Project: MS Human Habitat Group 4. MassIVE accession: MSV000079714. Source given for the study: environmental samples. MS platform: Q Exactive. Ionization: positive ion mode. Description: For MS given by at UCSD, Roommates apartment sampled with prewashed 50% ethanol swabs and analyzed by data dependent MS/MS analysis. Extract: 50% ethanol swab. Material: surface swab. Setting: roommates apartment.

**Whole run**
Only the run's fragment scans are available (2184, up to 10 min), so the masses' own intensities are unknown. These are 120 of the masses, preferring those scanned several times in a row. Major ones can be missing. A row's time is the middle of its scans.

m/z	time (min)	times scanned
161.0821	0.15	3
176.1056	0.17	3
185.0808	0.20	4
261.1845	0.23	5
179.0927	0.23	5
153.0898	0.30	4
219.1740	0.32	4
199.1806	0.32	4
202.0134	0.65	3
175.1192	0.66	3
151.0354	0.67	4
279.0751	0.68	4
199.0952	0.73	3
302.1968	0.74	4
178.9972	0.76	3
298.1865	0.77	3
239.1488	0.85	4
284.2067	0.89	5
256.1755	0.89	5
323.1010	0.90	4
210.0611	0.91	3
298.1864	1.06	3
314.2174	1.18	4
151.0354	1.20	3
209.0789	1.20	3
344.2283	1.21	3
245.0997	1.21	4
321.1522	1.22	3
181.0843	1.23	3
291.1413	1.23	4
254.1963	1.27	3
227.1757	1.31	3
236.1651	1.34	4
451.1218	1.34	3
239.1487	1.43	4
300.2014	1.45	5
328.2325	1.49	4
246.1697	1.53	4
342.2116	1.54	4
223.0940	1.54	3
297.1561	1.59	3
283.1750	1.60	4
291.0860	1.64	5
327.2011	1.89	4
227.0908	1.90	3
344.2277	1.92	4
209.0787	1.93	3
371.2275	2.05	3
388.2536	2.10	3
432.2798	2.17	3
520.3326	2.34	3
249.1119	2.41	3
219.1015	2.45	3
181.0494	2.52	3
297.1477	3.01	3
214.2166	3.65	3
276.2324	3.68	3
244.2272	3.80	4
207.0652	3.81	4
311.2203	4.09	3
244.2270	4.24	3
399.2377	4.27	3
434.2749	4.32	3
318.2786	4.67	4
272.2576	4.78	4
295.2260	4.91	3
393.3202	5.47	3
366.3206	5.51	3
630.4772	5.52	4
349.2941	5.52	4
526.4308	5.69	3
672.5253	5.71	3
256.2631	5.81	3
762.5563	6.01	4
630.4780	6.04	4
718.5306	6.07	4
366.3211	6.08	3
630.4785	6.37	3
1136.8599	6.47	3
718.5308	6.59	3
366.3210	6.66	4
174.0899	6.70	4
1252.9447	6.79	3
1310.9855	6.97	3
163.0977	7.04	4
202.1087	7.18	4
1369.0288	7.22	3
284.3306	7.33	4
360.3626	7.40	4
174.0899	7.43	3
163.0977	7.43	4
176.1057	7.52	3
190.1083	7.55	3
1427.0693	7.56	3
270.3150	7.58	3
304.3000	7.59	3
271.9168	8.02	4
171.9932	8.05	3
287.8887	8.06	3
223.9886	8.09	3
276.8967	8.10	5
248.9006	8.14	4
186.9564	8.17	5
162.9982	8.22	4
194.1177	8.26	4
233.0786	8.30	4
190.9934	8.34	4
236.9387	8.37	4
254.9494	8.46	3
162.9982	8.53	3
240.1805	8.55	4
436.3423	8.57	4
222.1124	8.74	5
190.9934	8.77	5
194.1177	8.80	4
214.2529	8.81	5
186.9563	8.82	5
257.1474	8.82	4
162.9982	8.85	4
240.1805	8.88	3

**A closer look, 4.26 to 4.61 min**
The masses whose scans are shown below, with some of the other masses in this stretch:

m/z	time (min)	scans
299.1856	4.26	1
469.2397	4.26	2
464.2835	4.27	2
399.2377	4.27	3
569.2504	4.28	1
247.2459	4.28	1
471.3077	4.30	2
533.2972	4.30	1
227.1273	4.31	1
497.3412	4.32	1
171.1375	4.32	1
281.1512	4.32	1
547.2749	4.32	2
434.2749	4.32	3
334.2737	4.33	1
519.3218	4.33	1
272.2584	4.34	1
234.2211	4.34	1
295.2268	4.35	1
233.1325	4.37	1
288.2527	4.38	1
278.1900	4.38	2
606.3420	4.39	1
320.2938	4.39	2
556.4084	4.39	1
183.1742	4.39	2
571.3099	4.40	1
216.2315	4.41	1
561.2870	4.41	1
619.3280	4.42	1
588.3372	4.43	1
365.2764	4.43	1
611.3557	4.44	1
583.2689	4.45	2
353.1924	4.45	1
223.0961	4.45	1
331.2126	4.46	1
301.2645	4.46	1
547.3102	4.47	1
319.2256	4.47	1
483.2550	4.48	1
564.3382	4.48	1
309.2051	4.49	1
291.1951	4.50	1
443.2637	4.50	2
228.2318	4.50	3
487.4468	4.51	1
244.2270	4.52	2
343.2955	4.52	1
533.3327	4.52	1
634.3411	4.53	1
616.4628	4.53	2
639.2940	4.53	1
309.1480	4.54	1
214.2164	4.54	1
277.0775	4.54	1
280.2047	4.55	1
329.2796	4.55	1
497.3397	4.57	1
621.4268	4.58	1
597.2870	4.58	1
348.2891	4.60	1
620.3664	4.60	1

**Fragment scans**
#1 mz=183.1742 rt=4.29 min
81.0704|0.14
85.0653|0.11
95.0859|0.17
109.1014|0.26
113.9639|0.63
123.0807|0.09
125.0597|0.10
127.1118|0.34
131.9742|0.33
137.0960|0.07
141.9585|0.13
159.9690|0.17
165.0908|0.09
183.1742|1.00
Likely formula C12H22O ([M+H]+, ion C12H23O+).

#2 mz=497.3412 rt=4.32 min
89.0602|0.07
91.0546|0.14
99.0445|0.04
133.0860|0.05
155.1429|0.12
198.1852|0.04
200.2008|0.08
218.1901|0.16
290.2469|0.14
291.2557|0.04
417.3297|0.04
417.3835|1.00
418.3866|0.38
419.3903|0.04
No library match. No formula scored well. Precursor loses SO3 to 417.3835. Low-mass fragments fit 91.0546 C7H7+, 89.0602 C4H9O2+.

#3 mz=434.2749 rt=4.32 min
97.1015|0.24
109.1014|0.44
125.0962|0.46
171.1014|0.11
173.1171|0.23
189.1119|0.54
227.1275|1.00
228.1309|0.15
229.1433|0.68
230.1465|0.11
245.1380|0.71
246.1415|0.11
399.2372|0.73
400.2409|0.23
Likely formula C21H36O8 ([M+NH4]+, ion C21H40NO8+). Confidence 0.99.
Peaks: 399.2372 = C21H35O7+; 245.1380 = C12H21O5+; 229.1433 = C12H21O4+; 227.1275 = C12H19O4+; 189.1119 = C9H17O4+; 173.1171 = C9H17O3+; 171.1014 = C9H15O3+; 125.0962 = C8H13O+; 109.1014 = C8H13+; 97.1015 = C7H13+

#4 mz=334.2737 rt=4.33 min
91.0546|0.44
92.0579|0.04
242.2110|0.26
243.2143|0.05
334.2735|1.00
Likely formula C21H36NO2 ([M]+, ion C21H36NO2+). Confidence 0.94.
Candidates for C21H36NO2 [M]+, with the chance of each: C[N+](C)(CCCCCCCCCCCC(=O)O)Cc1ccccc1 (in silico): 15%; benzyl-(2-decoxy-2-oxoethyl)-dimethylazanium, CCCCCCCCCCOC(=O)C[N+](C)(C)Cc1ccccc1: 5%; not listed: 80%
Peaks: 334.2735 = C21H36NO2+ (precursor); 242.2110 = C14H28NO2+; 91.0546 = C7H7+

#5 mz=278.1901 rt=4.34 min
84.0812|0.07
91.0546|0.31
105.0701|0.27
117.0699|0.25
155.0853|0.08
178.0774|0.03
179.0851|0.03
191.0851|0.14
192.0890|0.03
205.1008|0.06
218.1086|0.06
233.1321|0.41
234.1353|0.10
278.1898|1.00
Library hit: Amitriptyline; C20H23N; [M+H]+; CN(C)CCC=C1c2ccccc2CCc2ccccc21. Compound class: Benzenoids > Dibenzocycloheptenes.
Peaks: 278.1898 = C20H24N+ (precursor); 233.1321 = C18H17+; 218.1086 = C17H14+•; 205.1008 = C16H13+; 191.0851 = C15H11+; 179.0851 = C14H11+; 155.0853 = C12H11+; 117.0699 = C9H9+; 105.0701 = C8H9+; 91.0546 = C7H7+ benzyl/tropylium; 84.0812 = C5H10N+

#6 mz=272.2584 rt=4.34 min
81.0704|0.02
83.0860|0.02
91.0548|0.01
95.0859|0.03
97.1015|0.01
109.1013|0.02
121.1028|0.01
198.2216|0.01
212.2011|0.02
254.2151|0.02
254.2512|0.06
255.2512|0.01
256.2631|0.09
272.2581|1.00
Composition C16H34NO2+; not identified further.

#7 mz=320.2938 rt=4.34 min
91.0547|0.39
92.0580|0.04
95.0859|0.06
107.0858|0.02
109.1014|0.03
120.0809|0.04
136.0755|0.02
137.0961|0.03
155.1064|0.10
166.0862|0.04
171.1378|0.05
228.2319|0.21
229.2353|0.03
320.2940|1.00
Best ion formula, uncertain: C21H38NO+. Confidence 0.83.
Peaks: 320.2940 = C21H38NO+ (precursor); 228.2319 = C14H30NO+; 137.0961 = C9H13O+; 136.0755 = C8H10NO+; 120.0809 = C8H10N+; 109.1014 = C8H13+; 107.0858 = C8H11+; 95.0859 = C7H11+; 91.0547 = C7H7+

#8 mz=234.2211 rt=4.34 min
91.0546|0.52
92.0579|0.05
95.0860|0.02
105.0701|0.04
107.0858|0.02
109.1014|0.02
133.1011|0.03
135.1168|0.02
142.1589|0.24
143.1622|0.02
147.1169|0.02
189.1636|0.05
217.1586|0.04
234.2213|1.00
Composition C16H28N+; not identified further. Confidence 1.00. Likely class: Benzene and substituted derivatives.
Candidates for C16H28N [M]+, with the chance of each: benzyl-heptyl-dimethylazanium, CCCCCCC[N+](C)(C)Cc1ccccc1: 10%; not listed: 90%
Peaks: 234.2213 = C16H28N+ (precursor); 189.1636 = C14H21+; 147.1169 = C11H15+; 142.1589 = C9H20N+; 105.0701 = C8H9+; 95.0860 = C7H11+; 91.0546 = C7H7+

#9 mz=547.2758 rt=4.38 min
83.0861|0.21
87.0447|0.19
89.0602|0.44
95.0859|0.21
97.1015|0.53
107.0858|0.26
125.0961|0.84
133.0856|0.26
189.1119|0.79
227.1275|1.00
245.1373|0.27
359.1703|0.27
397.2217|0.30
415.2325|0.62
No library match. No formula scored well. Precursor loses C5H8O4 to 415.2325. Low-mass fragments fit 125.0961 C8H13O+, 107.0858 C8H11+, 97.1015 C7H13+, 95.0859 C7H11+, 89.0602 C4H9O2+, 87.0447 C4H7O2+, 83.0861 C6H11+.

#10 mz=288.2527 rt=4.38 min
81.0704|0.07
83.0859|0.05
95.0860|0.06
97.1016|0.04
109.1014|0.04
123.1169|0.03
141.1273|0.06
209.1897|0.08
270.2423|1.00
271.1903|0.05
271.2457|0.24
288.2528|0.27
Likely formula C16H33NO3 ([M+H]+, ion C16H34NO3+). Confidence 0.84.
Peaks: 288.2528 = C16H34NO3+ (precursor); 270.2423 = C16H32NO2+; 209.1897 = C14H25O+; 141.1273 = C9H17O+; 97.1016 = C7H13+; 95.0860 = C7H11+; 83.0859 = C6H11+; 81.0704 = C6H9+

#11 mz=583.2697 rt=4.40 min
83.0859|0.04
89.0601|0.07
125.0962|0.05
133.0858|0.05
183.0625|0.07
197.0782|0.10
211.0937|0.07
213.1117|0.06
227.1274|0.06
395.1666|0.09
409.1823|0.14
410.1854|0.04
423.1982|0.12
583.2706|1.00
Best ion formula, uncertain: C27H44NaO12+. Confidence 0.56.
Peaks: 583.2706 = C27H44NaO12+ (precursor); 423.1982 = C20H32NaO8+; 409.1823 = C19H30NaO8+; 395.1666 = C18H28NaO8+; 227.1274 = C12H19O4+; 213.1117 = C11H17O4+; 211.0937 = C9H16NaO4+; 197.0782 = C8H14NaO4+; 183.0625 = C7H12NaO4+; 125.0962 = C8H13O+; 89.0601 = C4H9O2+; 83.0859 = C6H11+

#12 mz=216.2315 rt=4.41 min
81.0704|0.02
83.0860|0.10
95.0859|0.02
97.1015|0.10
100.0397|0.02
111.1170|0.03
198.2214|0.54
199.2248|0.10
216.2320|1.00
Tentatively the lipid SPB 13:0;O (C13H29NO, [M+H]+). Confidence 0.58.
Peaks: 216.2320 = C13H30NO+ (precursor); 198.2214 = C13H28N+; 111.1170 = C8H15+; 97.1015 = C7H13+; 95.0859 = C7H11+; 83.0860 = C6H11+; 81.0704 = C6H9+

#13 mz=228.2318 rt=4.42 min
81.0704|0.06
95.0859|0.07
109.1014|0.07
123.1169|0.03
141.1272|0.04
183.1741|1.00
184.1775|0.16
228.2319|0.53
Composition C14H30NO+; not identified further. Confidence 1.00.
Peaks: 228.2319 = C14H30NO+ (precursor); 183.1741 = C12H23O+; 141.1272 = C9H17O+; 109.1014 = C8H13+; 95.0859 = C7H11+; 81.0704 = C6H9+

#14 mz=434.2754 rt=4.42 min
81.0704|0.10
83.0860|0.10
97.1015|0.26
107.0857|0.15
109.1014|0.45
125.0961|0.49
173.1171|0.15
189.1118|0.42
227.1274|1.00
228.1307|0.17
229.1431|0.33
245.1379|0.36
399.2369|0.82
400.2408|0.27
Likely formula C21H36O8 ([M+NH4]+, ion C21H40NO8+). Confidence 0.99.
Peaks: 399.2369 = C21H35O7+; 245.1379 = C12H21O5+; 229.1431 = C12H21O4+; 227.1274 = C12H19O4+; 189.1118 = C9H17O4+; 173.1171 = C9H17O3+; 125.0961 = C8H13O+; 109.1014 = C8H13+; 107.0857 = C8H11+; 97.1015 = C7H13+; 83.0860 = C6H11+; 81.0704 = C6H9+

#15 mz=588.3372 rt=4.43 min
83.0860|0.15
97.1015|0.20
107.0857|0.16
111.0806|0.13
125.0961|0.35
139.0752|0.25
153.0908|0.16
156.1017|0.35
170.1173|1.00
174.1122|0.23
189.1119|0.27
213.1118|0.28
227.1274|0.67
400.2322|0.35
Best ion formula, uncertain: C29H50NO11+. Confidence 0.59.
Peaks: 400.2322 = C20H34NO7+; 227.1274 = C12H19O4+; 213.1118 = C11H17O4+; 189.1119 = C9H17O4+; 174.1122 = C8H16NO3+; 170.1173 = C9H16NO2+; 156.1017 = C8H14NO2+; 153.0908 = C9H13O2+; 139.0752 = C8H11O2+; 125.0961 = C8H13O+; 111.0806 = C7H11O+; 107.0857 = C8H11+; 97.1015 = C7H13+; 83.0860 = C6H11+

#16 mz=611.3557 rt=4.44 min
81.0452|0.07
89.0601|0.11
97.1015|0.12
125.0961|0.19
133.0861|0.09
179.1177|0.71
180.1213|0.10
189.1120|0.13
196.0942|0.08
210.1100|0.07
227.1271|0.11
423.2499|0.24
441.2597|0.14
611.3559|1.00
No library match. No formula scored well. Low-mass fragments fit 125.0961 C8H13O+, 97.1015 C7H13+, 89.0601 C4H9O2+, 81.0452 C4H5N2+.

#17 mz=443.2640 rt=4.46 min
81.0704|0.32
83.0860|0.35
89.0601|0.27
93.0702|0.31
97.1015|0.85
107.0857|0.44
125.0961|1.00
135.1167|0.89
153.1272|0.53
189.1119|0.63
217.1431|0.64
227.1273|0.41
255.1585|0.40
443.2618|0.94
Composition C23H39O8+; not identified further. Possibly formed in the source. Confidence 0.93.
Peaks: 443.2618 = C23H39O8+ (precursor); 255.1585 = C14H23O4+; 227.1273 = C12H19O4+; 217.1431 = C11H21O4+; 189.1119 = C9H17O4+; 153.1272 = C10H17O+; 135.1167 = C10H15+; 125.0961 = C8H13O+; 107.0857 = C8H11+; 97.1015 = C7H13+; 93.0702 = C7H9+; 89.0601 = C4H9O2+; 83.0860 = C6H11+; 81.0704 = C6H9+

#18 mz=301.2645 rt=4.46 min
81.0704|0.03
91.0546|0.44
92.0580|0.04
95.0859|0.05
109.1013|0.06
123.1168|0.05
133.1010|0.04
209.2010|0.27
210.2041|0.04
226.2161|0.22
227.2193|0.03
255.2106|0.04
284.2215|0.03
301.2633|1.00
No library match. No formula scored well. Low-mass fragments fit 123.1168 C9H15+, 109.1013 C8H13+, 95.0859 C7H11+, 91.0546 C7H7+, 81.0704 C6H9+.

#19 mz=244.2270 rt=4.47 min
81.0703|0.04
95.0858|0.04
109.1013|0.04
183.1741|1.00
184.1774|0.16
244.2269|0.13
Composition C14H30NO2+; not identified further. Confidence 1.00.
Peaks: 244.2269 = C14H30NO2+ (precursor); 183.1741 = C12H23O+; 95.0858 = C7H11+

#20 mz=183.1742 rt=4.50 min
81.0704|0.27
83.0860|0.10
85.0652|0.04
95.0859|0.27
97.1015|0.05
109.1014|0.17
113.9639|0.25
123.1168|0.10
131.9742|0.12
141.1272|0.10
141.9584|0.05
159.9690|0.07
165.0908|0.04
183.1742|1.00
Likely formula C12H22O ([M+H]+, ion C12H23O+). Confidence 0.94.
Peaks: 183.1742 = C12H23O+ (precursor); 141.1272 = C9H17O+; 123.1168 = C9H15+; 109.1014 = C8H13+; 97.1015 = C7H13+; 95.0859 = C7H11+; 85.0652 = C5H9O+; 83.0860 = C6H11+; 81.0704 = C6H9+

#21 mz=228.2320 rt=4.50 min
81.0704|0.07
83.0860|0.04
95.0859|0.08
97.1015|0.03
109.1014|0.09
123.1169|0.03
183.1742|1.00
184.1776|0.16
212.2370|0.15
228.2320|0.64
Composition C14H30NO+; not identified further. Confidence 1.00.
Peaks: 228.2320 = C14H30NO+ (precursor); 183.1742 = C12H23O+; 109.1014 = C8H13+; 95.0859 = C7H11+; 83.0860 = C6H11+; 81.0704 = C6H9+

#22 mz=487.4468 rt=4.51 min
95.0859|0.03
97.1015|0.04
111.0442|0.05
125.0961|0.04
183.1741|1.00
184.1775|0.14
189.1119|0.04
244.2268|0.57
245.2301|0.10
The ion at 244.2268 would be the monomer if this is a proton-bound dimer. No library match. Candidate ion formulas, none certain: C28H59N2O4+ 0.46.

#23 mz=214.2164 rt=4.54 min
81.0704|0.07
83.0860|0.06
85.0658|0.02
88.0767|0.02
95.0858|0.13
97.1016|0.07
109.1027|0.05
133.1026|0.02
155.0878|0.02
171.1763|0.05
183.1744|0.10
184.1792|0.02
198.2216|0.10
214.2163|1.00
Composition C13H28NO+; not identified further. Confidence 0.96.
Peaks: 214.2163 = C13H28NO+ (precursor); 183.1744 = C12H23O+; 97.1016 = C7H13+; 95.0858 = C7H11+; 83.0860 = C6H11+; 81.0704 = C6H9+

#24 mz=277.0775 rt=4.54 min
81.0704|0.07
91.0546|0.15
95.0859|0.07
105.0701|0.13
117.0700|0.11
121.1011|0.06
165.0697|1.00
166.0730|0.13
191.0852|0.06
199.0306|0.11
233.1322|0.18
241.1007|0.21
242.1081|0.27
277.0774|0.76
Tentatively (2-Chlorophenyl)diphenylmethanol, OC(c1ccccc1)(c1ccccc1)c1ccccc1Cl (C19H15ClO, [M+H-H2O]+). Confidence 0.68. Likely class: Triphenyl compounds.
Candidates for C19H15ClO [M+H-H2O]+, with the chance of each: (2-Chlorophenyl)diphenylmethanol, OC(c1ccccc1)(c1ccccc1)c1ccccc1Cl: 68%; (4-chlorophenyl)-diphenylmethanol, OC(c1ccccc1)(c1ccccc1)c1ccc(Cl)cc1: 3%; not listed: 29%
Peaks: 277.0774 = C19H14Cl+ (precursor); 242.1081 = C19H14+•; 241.1007 = C19H13+; 199.0306 = C13H8Cl+; 191.0852 = C15H11+; 165.0697 = C13H9+; 117.0700 = C9H9+; 105.0701 = C8H9+; 91.0546 = C7H7+

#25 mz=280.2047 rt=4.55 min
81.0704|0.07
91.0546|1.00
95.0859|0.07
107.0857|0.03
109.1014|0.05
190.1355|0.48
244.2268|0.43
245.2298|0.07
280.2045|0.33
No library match. No formula scored well. Low-mass fragments fit 95.0859 C7H11+, 91.0546 C7H7+, 81.0704 C6H9+.

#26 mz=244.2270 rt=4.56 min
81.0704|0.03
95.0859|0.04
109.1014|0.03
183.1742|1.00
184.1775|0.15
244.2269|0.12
Composition C14H30NO2+; not identified further. Confidence 1.00.
Peaks: 244.2269 = C14H30NO2+ (precursor); 183.1742 = C12H23O+; 95.0859 = C7H11+

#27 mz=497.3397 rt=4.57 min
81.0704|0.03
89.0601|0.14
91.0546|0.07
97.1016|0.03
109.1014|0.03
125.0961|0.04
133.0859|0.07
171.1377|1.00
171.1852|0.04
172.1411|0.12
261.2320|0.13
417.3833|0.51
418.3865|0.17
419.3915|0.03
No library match. Candidate ion formulas, none certain: C27H49N2O4S+ 0.24. Precursor loses SO3 to 417.3833. Low-mass fragments fit 91.0546 C7H7+, 89.0601 C4H9O2+.

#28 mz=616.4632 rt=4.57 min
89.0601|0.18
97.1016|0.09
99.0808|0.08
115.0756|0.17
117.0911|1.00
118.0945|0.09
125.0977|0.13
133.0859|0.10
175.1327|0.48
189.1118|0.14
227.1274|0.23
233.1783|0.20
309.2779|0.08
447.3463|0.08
Tentatively PPG (10), CC(O)COC(C)COC(C)COC(C)COC(C)COC(C)COC(C)COC(C)COC(C)COC(C)CO (C30H62O11, [M+NH4]+). Confidence 0.66.
Candidates for C30H62O11 [M+NH4]+, with the chance of each: PPG (10), CC(O)COC(C)COC(C)COC(C)COC(C)COC(C)COC(C)COC(C)COC(C)COC(C)CO: 66%; CC(O)COC(C)COC(C)COC(C)COC(C)COCC(C)OCC(C)OCC(C)OCC(C)OCC(C)O: 7%; not listed: 27%
Peaks: 309.2779 = C20H37O2+; 233.1783 = C15H23NO+•; 227.1274 = C12H19O4+; 189.1118 = C9H17O4+; 175.1327 = C9H19O3+; 117.0911 = C6H13O2+; 115.0756 = C6H11O2+; 99.0808 = C6H11O+; 97.1016 = C7H13+; 89.0601 = C4H9O2+

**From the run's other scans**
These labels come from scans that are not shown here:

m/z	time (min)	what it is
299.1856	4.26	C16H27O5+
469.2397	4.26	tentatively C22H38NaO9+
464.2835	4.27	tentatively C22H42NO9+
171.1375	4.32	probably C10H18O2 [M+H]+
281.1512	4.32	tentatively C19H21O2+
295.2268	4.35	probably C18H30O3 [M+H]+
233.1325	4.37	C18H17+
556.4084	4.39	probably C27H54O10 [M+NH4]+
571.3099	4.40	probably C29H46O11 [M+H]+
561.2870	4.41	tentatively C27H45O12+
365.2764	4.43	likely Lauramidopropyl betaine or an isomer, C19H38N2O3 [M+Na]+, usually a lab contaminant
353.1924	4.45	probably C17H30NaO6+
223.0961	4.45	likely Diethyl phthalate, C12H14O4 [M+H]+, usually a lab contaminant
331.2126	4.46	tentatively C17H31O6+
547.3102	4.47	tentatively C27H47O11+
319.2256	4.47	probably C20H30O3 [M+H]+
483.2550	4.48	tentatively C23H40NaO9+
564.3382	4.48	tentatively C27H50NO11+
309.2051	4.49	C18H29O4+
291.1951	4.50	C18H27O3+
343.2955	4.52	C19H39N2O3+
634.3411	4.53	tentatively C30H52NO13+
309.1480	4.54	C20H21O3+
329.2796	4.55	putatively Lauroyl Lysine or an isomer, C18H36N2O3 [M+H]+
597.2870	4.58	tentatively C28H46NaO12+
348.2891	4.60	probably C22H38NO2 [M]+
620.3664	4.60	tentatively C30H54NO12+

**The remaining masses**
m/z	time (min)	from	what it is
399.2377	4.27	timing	probably [M+H-H2O]+ of the molecule that gives 434.2749 (C21H36O8)
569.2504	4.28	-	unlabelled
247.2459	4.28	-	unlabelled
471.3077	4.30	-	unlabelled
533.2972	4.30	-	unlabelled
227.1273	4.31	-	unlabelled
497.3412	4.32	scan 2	unlabelled
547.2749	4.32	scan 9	unlabelled
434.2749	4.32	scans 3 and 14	probably C21H36O8 [M+NH4]+
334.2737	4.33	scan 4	probably C21H36NO2 [M]+
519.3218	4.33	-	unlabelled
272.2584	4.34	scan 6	probably C16H34NO2+
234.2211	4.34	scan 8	C16H28N+
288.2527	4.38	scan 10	probably C16H33NO3 [M+H]+
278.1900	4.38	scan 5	putatively Amitriptyline, C20H23N [M+H]+
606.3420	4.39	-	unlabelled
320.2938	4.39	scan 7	tentatively C21H38NO+
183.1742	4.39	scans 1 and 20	probably C12H22O [M+H]+
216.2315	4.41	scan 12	tentatively SPB 13:0;O, C13H29NO [M+H]+
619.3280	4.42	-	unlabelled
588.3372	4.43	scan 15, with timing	probably [M+NH4]+ of the molecule that gives 571.3099 (C29H46O11)
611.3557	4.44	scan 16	unlabelled
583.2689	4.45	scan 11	tentatively C27H44NaO12+
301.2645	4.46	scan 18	unlabelled
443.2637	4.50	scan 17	C23H39O8+
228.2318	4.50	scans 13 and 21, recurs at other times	C14H30NO+ (perhaps background, or a peak's tail)
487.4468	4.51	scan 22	unlabelled
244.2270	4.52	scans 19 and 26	C14H30NO2+
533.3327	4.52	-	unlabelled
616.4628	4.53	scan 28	tentatively PPG (10), C30H62O11 [M+NH4]+, usually a lab contaminant
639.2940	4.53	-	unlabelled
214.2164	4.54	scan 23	C13H28NO+
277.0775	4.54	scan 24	tentatively (2-Chlorophenyl)diphenylmethanol, C19H15ClO [M+H-H2O]+
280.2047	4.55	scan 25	unlabelled
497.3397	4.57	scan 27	unlabelled
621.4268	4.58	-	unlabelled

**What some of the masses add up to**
- At 4.32 min, 2 masses probably come from one molecule, C21H36O8: 434.2749 [M+NH4]+ and 399.2377 [M+H-H2O]+.
- At 4.40 min, 2 masses probably come from one molecule, C29H46O11: 571.3099 [M+H]+ and 588.3372 [M+NH4]+.